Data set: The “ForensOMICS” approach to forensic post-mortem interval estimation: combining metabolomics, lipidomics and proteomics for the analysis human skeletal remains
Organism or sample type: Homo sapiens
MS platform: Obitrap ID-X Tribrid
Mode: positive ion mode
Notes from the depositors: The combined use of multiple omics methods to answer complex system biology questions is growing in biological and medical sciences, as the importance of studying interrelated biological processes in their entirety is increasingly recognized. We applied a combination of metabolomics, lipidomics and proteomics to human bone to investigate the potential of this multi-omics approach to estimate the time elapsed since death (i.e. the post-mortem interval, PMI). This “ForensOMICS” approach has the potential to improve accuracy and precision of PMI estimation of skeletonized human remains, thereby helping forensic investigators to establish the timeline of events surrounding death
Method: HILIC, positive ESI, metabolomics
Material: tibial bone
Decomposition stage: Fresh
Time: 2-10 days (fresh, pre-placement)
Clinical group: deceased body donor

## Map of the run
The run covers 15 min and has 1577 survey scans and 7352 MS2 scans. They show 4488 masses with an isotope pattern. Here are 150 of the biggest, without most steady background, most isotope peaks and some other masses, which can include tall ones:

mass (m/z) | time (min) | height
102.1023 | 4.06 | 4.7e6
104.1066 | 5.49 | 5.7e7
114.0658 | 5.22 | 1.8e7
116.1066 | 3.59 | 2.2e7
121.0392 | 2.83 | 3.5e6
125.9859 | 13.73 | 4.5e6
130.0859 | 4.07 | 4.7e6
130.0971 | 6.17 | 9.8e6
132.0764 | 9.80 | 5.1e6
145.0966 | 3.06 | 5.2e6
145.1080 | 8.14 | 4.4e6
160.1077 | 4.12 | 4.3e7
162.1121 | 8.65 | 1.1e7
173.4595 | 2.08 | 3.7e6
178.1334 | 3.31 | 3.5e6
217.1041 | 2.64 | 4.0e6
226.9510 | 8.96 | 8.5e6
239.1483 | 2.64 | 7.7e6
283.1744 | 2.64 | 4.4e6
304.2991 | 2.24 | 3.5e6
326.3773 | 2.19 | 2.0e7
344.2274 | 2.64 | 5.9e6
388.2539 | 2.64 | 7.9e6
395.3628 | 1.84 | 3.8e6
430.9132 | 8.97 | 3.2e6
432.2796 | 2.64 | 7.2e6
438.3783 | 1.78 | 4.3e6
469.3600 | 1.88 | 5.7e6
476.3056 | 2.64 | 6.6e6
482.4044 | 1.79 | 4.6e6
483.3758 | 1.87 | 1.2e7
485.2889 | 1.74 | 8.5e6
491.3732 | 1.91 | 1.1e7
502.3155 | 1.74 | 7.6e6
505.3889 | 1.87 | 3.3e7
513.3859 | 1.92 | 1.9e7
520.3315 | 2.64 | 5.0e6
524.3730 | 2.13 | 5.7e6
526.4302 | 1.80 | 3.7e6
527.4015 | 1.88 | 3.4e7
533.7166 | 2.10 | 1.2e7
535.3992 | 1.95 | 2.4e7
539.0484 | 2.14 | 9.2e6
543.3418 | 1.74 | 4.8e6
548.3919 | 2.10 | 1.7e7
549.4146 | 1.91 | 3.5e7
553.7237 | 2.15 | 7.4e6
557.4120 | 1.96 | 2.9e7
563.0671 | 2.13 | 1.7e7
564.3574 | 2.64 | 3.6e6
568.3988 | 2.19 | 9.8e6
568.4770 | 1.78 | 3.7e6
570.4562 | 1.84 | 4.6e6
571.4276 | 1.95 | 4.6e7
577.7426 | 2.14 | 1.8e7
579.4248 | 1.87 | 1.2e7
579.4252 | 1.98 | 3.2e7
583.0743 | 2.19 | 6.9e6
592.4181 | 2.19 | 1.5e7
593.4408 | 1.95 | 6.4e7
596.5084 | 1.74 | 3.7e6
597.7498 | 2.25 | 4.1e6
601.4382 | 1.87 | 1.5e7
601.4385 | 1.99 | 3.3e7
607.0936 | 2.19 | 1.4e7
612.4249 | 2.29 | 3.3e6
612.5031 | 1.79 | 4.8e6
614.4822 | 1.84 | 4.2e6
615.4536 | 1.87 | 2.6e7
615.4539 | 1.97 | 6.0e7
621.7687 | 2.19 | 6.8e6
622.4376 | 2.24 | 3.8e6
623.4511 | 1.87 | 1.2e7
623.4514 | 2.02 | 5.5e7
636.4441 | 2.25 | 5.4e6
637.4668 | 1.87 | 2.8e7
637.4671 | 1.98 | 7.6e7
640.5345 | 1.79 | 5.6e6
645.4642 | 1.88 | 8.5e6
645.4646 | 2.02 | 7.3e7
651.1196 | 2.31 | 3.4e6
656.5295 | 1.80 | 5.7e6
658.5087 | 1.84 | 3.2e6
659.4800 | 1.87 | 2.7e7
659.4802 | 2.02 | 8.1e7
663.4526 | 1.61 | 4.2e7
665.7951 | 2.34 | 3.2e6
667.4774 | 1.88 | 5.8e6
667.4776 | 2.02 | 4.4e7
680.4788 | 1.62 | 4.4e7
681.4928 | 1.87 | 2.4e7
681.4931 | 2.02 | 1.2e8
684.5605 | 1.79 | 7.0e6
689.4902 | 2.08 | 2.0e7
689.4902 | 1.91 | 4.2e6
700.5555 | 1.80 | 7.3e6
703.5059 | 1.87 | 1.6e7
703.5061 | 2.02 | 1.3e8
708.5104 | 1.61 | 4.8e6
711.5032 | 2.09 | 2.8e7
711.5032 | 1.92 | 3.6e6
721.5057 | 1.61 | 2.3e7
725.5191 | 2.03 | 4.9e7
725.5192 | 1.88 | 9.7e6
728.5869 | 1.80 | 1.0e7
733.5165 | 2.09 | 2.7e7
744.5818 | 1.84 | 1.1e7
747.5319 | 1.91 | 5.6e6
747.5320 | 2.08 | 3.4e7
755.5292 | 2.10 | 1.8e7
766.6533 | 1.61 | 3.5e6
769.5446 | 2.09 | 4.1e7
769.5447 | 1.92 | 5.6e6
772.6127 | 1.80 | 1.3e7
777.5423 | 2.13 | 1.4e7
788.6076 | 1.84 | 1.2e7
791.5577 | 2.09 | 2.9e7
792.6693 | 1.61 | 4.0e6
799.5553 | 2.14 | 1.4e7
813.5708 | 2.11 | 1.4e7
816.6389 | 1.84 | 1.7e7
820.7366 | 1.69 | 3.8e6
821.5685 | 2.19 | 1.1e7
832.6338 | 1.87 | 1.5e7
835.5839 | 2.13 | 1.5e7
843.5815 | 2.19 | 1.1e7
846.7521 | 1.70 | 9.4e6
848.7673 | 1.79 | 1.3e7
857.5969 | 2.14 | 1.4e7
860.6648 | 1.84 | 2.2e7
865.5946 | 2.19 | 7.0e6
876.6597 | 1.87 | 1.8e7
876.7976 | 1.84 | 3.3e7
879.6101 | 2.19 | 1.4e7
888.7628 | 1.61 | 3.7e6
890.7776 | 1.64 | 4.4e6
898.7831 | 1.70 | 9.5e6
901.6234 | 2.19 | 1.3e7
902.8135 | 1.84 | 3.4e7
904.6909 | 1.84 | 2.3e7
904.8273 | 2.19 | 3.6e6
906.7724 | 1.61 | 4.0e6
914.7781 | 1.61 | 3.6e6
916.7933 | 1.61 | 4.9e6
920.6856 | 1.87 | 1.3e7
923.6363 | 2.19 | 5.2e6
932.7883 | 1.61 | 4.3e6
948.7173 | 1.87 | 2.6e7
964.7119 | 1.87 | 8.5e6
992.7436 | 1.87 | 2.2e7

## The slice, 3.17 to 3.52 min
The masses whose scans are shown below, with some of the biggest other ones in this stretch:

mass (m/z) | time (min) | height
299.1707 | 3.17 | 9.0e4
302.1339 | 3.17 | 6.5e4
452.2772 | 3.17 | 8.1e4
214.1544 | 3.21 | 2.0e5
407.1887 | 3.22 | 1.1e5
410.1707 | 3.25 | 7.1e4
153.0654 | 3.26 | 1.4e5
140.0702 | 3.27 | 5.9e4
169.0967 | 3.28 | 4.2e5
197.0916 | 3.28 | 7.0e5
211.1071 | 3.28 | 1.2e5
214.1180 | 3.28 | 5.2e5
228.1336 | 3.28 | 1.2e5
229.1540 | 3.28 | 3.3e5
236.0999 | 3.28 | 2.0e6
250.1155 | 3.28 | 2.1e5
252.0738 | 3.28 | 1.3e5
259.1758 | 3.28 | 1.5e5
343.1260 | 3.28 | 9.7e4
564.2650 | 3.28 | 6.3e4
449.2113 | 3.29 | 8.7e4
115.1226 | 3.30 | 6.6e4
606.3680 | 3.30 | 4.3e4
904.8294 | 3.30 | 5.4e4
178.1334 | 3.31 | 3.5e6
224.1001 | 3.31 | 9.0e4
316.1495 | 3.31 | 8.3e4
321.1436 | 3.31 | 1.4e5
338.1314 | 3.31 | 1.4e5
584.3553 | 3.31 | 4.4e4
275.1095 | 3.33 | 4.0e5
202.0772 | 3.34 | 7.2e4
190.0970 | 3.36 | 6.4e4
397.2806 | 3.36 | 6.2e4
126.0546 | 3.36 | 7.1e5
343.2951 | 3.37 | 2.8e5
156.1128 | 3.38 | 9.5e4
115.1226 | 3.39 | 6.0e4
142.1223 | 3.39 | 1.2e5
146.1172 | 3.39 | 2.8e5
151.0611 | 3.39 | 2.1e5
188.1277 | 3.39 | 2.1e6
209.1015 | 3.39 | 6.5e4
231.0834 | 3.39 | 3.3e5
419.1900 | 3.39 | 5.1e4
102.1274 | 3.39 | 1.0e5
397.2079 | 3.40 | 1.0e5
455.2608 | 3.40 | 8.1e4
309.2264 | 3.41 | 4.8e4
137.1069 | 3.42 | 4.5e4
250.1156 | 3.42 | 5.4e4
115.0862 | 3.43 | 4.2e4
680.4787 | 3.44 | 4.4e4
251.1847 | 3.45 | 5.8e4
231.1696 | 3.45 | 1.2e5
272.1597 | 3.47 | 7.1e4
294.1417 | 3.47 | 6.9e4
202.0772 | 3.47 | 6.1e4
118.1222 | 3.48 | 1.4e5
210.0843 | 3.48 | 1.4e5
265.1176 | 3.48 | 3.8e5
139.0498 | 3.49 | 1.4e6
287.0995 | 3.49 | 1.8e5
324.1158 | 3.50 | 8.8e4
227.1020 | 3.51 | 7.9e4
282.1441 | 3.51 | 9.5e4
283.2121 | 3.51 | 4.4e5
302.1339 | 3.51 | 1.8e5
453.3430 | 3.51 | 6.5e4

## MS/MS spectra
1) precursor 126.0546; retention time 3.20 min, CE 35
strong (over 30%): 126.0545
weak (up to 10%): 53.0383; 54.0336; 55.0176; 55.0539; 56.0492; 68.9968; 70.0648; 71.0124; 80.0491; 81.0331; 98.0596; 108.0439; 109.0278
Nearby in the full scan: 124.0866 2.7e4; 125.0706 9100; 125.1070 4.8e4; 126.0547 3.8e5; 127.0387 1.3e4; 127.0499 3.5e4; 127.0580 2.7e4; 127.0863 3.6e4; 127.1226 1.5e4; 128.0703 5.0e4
Composition C6H8NO2+; not identified further.

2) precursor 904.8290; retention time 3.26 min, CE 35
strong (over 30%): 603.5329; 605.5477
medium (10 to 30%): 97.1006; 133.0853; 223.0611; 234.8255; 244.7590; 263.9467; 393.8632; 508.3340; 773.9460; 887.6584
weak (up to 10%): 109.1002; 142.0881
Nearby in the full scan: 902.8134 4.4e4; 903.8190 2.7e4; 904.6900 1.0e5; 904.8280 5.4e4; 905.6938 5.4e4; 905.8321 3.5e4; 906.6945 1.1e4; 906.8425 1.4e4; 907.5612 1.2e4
Tentative composition C57H110NO6+.

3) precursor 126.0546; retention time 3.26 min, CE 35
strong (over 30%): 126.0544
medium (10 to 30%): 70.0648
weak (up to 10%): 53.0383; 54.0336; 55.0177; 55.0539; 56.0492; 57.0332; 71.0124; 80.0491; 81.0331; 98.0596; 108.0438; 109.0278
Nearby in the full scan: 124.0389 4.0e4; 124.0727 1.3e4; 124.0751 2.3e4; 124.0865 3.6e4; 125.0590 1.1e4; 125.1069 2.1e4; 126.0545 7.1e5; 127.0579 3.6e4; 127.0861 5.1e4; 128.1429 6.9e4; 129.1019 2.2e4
Composition C6H8NO2+; not identified further.

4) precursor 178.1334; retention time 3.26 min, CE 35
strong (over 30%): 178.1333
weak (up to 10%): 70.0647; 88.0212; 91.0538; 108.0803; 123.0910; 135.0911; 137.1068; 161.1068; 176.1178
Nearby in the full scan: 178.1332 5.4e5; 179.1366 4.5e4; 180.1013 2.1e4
Composition C10H16N3+; not identified further.

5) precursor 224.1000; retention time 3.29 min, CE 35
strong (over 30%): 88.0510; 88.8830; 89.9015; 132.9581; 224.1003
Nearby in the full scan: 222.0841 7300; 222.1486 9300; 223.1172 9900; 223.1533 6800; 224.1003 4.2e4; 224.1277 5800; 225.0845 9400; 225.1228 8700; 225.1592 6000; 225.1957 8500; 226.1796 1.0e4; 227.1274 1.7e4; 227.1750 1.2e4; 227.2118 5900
Tentative composition C8H15N3NaO3+. This ion alone may not settle the call.

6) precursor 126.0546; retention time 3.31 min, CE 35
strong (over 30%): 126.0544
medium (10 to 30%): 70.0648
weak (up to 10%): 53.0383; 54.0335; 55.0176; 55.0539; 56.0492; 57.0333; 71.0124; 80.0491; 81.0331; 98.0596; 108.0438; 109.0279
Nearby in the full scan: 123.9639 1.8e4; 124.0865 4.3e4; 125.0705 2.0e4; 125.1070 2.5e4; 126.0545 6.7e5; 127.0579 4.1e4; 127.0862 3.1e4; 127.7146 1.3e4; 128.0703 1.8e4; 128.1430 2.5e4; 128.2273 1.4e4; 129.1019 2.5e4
Composition C6H8NO2+; not identified further.

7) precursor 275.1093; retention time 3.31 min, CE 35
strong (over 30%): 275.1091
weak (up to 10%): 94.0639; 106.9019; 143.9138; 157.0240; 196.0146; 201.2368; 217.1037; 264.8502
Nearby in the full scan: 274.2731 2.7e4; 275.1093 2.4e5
Tentative composition C10H20NaO7+. A better scan would help confirm this.

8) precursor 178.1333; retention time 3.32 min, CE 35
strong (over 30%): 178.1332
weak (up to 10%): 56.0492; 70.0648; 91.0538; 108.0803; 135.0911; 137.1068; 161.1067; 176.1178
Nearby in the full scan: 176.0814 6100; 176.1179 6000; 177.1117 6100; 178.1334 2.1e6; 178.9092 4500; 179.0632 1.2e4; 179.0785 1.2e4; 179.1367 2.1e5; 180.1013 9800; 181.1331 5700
Composition C10H16N3+; not identified further.

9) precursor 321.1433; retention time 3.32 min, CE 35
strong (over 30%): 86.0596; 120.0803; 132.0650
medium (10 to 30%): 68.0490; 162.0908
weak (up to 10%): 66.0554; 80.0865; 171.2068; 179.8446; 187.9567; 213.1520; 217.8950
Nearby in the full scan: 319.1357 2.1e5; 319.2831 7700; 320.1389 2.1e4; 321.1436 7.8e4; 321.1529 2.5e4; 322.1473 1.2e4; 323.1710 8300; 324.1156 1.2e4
Candidate ion formulas, none certain: C16H21N2O5+ 0.79. The first would be C16H20N2O5 as [M+H]+.

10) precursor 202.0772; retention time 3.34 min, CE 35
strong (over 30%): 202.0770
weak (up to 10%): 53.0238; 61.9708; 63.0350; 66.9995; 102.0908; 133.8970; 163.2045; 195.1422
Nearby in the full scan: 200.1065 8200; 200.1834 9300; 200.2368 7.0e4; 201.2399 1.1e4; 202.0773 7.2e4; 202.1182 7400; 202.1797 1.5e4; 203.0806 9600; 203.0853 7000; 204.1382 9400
Likely inorganic or metal-containing ion. A better scan would help confirm this.

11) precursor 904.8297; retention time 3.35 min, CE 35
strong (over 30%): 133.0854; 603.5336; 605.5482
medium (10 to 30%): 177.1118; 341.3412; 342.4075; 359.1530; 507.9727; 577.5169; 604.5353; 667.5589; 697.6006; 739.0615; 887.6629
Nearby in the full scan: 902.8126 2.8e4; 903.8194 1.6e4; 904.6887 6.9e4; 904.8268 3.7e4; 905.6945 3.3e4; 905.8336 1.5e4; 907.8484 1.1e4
Tentative composition C57H110NO6+.

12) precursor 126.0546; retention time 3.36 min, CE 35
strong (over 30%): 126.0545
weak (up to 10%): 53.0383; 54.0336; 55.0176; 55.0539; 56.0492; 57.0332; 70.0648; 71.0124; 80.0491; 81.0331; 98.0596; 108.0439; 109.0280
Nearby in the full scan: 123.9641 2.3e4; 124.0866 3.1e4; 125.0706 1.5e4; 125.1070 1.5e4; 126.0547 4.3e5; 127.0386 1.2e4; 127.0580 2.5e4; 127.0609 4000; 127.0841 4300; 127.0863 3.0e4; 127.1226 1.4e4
Composition C6H8NO2+; not identified further.

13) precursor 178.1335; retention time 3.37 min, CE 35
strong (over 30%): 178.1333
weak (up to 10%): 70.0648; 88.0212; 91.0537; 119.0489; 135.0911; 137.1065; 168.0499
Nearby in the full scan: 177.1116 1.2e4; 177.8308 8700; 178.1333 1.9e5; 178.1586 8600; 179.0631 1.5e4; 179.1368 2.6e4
Assigned ions: 137.1065 C8H13N2+, 135.0911 C8H11N2+, 91.0537 C7H7+, 70.0648 C4H8N+. Composition C10H16N3+; not identified further.

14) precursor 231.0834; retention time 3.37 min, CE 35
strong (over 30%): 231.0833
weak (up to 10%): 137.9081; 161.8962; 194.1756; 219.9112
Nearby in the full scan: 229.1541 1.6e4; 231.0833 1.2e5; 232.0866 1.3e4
Tentative composition C8H16NaO6+. This ion alone may not settle the call.

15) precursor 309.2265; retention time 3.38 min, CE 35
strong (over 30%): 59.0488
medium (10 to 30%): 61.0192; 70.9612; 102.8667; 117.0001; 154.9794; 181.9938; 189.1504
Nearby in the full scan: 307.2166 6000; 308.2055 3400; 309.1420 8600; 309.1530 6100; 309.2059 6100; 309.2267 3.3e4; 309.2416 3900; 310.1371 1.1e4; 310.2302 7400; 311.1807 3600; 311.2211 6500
Tentatively PPG (5), CC(O)COC(C)COC(C)COC(C)COC(C)CO (C15H32O6, [M+H]+).

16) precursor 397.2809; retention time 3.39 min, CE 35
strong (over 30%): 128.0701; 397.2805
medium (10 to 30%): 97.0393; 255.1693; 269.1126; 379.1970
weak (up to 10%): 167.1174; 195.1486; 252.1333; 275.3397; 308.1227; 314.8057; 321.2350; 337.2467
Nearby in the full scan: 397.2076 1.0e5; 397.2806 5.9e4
Not annotated. The spectrum may be mixed.

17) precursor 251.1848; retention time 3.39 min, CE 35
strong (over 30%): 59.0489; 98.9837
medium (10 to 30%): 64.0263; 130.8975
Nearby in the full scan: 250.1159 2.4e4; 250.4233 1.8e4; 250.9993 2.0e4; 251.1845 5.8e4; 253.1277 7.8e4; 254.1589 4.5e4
Composition C12H27O5+; not identified further. A better scan would help confirm this. Much of the strong signal is not assigned to this ion.

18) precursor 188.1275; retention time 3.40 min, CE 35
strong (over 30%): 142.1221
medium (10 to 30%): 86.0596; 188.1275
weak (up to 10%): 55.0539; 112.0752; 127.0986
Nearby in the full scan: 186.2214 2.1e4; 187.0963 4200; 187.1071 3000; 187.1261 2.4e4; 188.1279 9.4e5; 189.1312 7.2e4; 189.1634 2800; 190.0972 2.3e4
Likely 4-methyl-2-(2-oxopropylamino)pentanoic acid, CC(=O)CNC(CC(C)C)C(=O)O or a close isomer (C9H17NO3, [M+H]+). Likely class: Carboxylic acids and derivatives.

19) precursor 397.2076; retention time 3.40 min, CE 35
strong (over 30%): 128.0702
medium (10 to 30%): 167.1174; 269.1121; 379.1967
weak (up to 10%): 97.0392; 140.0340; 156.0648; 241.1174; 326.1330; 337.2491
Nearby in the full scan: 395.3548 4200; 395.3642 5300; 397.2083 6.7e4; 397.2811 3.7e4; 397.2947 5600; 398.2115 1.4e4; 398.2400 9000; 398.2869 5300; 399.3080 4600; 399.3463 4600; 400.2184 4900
Peaks explained: 379.1967 C18H27N4O5+, 269.1121 C12H17N2O5+, 167.1174 C9H15N2O+, 128.0702 C6H10NO2+. Tentative composition C18H29N4O6+.

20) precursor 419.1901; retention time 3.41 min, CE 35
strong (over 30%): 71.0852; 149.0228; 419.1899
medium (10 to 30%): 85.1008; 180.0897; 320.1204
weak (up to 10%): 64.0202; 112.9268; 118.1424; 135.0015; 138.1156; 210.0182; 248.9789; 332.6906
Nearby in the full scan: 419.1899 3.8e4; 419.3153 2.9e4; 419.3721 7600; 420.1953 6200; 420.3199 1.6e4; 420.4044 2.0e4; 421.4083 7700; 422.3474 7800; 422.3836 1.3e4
No annotation.

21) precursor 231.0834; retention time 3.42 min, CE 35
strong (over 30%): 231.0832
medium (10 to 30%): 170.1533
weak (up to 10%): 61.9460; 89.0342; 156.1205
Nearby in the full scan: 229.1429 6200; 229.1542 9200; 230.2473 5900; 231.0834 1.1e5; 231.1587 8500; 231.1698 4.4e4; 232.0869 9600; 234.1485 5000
Composition C8H16NaO6+; not identified further. This ion alone may not settle the call.

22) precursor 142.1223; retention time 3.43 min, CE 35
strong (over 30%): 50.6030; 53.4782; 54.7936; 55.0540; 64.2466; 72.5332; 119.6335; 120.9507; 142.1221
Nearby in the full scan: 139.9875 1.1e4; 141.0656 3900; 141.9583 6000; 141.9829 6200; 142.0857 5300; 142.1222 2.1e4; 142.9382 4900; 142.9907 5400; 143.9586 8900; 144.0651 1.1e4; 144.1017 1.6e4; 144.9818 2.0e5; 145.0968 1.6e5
Appears at about the same time as scan 18, whose fragments include this mass, so it may be a piece formed before the scan. Without that clue: Composition C8H16NO+; not identified further. A better scan would help confirm this. Much of the strong signal is not assigned to this ion.

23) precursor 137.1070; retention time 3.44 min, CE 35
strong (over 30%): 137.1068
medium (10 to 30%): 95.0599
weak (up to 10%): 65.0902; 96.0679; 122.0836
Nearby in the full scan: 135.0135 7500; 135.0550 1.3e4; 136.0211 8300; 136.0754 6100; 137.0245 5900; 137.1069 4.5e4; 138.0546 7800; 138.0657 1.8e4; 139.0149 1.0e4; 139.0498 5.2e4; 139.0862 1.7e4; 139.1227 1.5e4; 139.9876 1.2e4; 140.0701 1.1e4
Tentatively 2-Isopropyl-5-methylpyrazine, Cc1cnc(C(C)C)cn1 (C8H12N2, [M+H]+).
Candidates for C8H12N2 [M+H]+, with the chance of each:
2-Isopropyl-5-methylpyrazine, Cc1cnc(C(C)C)cn1: 0.51
4-(cyclopropylmethyl)-5-methyl-1H-imidazole, Cc1[nH]cnc1CC1CC1: 0.05
not listed: 0.44

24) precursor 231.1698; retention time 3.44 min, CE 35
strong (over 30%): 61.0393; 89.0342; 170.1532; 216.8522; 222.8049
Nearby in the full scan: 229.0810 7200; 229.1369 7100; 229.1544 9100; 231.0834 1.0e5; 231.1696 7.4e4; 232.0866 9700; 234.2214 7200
Composition C11H23N2O3+; not identified further. A better scan would help confirm this. The spectrum may be mixed.

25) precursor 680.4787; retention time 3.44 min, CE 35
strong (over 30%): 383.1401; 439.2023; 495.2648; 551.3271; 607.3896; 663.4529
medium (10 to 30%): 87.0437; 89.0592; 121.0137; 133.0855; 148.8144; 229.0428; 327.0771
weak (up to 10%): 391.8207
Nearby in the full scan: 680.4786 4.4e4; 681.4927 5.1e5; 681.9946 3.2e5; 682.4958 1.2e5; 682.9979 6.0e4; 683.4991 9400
Likely formula C42H63O4P ([M+NH4]+, ion C42H67NO4P+).

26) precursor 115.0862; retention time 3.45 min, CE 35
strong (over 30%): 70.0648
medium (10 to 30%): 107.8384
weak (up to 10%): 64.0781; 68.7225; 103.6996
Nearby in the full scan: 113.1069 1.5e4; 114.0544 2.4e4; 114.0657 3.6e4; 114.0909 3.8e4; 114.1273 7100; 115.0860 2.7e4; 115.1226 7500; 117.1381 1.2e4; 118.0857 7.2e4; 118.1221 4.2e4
Composition C5H11N2O+; not identified further. Likely class: Carboxylic acids and derivatives. May be an in-source fragment.

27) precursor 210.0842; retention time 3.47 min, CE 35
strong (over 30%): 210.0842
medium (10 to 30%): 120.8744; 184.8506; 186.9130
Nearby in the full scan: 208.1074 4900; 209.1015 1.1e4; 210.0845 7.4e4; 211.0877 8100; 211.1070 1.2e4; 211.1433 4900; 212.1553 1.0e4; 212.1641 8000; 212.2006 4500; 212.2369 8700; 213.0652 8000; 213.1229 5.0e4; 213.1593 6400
Tentative composition C7H13N3NaO3+. This ion alone may not settle the call.

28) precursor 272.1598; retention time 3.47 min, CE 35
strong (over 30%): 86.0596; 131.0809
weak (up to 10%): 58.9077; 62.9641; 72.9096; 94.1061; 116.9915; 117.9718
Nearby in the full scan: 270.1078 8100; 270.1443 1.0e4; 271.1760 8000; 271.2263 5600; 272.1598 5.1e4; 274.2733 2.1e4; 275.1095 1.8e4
Tentative composition C12H22N3O4+.

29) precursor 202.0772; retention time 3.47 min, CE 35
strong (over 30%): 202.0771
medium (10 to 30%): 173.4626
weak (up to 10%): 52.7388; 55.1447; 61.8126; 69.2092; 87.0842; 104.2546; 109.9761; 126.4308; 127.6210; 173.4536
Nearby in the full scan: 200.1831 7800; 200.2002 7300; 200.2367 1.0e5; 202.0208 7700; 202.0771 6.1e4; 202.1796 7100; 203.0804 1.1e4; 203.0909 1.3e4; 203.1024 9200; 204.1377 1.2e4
Likely inorganic or metal-containing ion. A better scan would help confirm this.

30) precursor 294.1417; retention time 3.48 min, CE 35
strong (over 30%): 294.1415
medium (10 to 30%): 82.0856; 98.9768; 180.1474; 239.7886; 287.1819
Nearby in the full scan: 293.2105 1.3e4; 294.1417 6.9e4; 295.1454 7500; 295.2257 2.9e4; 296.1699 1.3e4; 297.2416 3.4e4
Tentative composition C12H21N3NaO4+. This ion alone may not settle the call.

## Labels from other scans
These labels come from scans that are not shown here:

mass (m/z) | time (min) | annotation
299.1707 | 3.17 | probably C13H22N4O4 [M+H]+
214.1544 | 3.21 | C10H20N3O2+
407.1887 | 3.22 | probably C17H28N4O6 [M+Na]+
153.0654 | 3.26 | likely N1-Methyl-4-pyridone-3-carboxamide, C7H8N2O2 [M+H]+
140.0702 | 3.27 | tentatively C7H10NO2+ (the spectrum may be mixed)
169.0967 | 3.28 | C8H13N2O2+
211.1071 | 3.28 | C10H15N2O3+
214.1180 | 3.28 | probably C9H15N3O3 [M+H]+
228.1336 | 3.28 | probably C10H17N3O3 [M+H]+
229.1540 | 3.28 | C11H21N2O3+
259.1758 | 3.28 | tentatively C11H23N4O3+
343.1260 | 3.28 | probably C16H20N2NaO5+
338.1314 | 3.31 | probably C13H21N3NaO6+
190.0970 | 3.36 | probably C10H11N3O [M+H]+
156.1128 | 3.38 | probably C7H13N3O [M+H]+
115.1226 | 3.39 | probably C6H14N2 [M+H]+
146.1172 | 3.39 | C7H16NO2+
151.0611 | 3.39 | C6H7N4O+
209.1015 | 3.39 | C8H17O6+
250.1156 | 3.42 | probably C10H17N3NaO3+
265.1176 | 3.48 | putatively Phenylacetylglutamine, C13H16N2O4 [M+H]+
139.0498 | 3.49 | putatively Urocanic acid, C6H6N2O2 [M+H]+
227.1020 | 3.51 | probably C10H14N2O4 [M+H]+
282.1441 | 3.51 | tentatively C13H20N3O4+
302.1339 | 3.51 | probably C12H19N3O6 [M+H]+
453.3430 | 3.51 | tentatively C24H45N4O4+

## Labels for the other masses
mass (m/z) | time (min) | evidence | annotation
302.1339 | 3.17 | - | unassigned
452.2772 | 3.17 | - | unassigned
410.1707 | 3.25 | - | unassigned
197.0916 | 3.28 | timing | probably [M+H-NH3]+ of the molecule that gives 214.1180 (C9H15N3O3)
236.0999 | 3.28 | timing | probably [M+Na]+ of the molecule that gives 214.1180 (C9H15N3O3)
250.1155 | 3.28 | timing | probably [M+Na]+ of the molecule that gives 228.1336 (C10H17N3O3)
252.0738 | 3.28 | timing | probably [M+K]+ of the molecule that gives 214.1180 (C9H15N3O3)
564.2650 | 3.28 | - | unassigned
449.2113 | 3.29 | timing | probably [2M+Na]+ of the molecule that gives 214.1180 (C9H15N3O3)
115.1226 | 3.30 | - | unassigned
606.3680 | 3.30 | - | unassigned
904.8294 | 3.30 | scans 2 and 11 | tentatively C57H110NO6+
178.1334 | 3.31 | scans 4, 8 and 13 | C10H16N3+
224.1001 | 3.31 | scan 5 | tentatively C8H15N3NaO3+
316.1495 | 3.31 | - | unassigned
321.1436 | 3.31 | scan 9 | unassigned
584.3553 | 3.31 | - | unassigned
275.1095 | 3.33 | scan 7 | tentatively C10H20NaO7+
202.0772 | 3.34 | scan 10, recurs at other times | probably an inorganic or metal-containing ion (perhaps background, or a peak's tail)
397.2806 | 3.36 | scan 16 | unassigned
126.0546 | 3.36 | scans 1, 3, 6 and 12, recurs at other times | C6H8NO2+ (perhaps background, or a peak's tail)
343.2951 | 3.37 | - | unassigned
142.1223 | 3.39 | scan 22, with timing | C8H16NO+, probably an in-source fragment of the molecule that gives 188.1277 (likely 4-methyl-2-(2-oxopropylamino)pentanoic acid or an isomer)
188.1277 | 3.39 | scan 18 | likely 4-methyl-2-(2-oxopropylamino)pentanoic acid or an isomer, C9H17NO3 [M+H]+
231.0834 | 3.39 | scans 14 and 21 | tentatively C8H16NaO6+
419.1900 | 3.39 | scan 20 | unassigned
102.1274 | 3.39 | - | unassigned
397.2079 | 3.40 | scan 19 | tentatively C18H29N4O6+
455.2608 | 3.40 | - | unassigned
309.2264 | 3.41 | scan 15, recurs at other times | tentatively PPG (5), C15H32O6 [M+H]+, usually a lab contaminant (perhaps background, or a peak's tail)
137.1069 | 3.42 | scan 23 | tentatively 2-Isopropyl-5-methylpyrazine, C8H12N2 [M+H]+
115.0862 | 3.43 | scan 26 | C5H11N2O+
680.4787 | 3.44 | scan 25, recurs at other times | probably C42H63O4P [M+NH4]+ (perhaps background, or a peak's tail)
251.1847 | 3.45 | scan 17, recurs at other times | probably C12H27O5+ (the spectrum may be mixed) (perhaps background, or a peak's tail)
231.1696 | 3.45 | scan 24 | probably C11H23N2O3+ (the spectrum may be mixed)
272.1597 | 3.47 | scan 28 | tentatively C12H22N3O4+
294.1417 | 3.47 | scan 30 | tentatively C12H21N3NaO4+
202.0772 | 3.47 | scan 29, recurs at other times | probably an inorganic or metal-containing ion (perhaps background, or a peak's tail)
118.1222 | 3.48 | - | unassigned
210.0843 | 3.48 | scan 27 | tentatively C7H13N3NaO3+
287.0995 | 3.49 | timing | probably [M+Na]+ of the molecule that gives 265.1176 (putatively Phenylacetylglutamine)
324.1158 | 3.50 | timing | probably [M+Na]+ of the molecule that gives 302.1339 (C12H19N3O6)
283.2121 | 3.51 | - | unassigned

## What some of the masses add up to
- At 3.28 min, 5 masses probably come from one molecule, C9H15N3O3: 214.1180 [M+H]+, 236.0999 [M+Na]+, 252.0738 [M+K]+, 449.2113 [2M+Na]+ and 197.0916 [M+H-NH3]+.
- At 3.28 min, 2 masses probably come from one molecule, C10H17N3O3: 228.1336 [M+H]+ and 250.1155 [M+Na]+.
- At 3.39 min, 2 masses probably come from one molecule, likely 4-methyl-2-(2-oxopropylamino)pentanoic acid or an isomer (C9H17NO3): 188.1277 [M+H]+ and 142.1223 fragment.
- At 3.48 min, 2 masses probably come from one molecule, putatively Phenylacetylglutamine (C13H16N2O4): 265.1176 [M+H]+ and 287.0995 [M+Na]+.
- At 3.51 min, 2 masses probably come from one molecule, C12H19N3O6: 302.1339 [M+H]+ and 324.1158 [M+Na]+.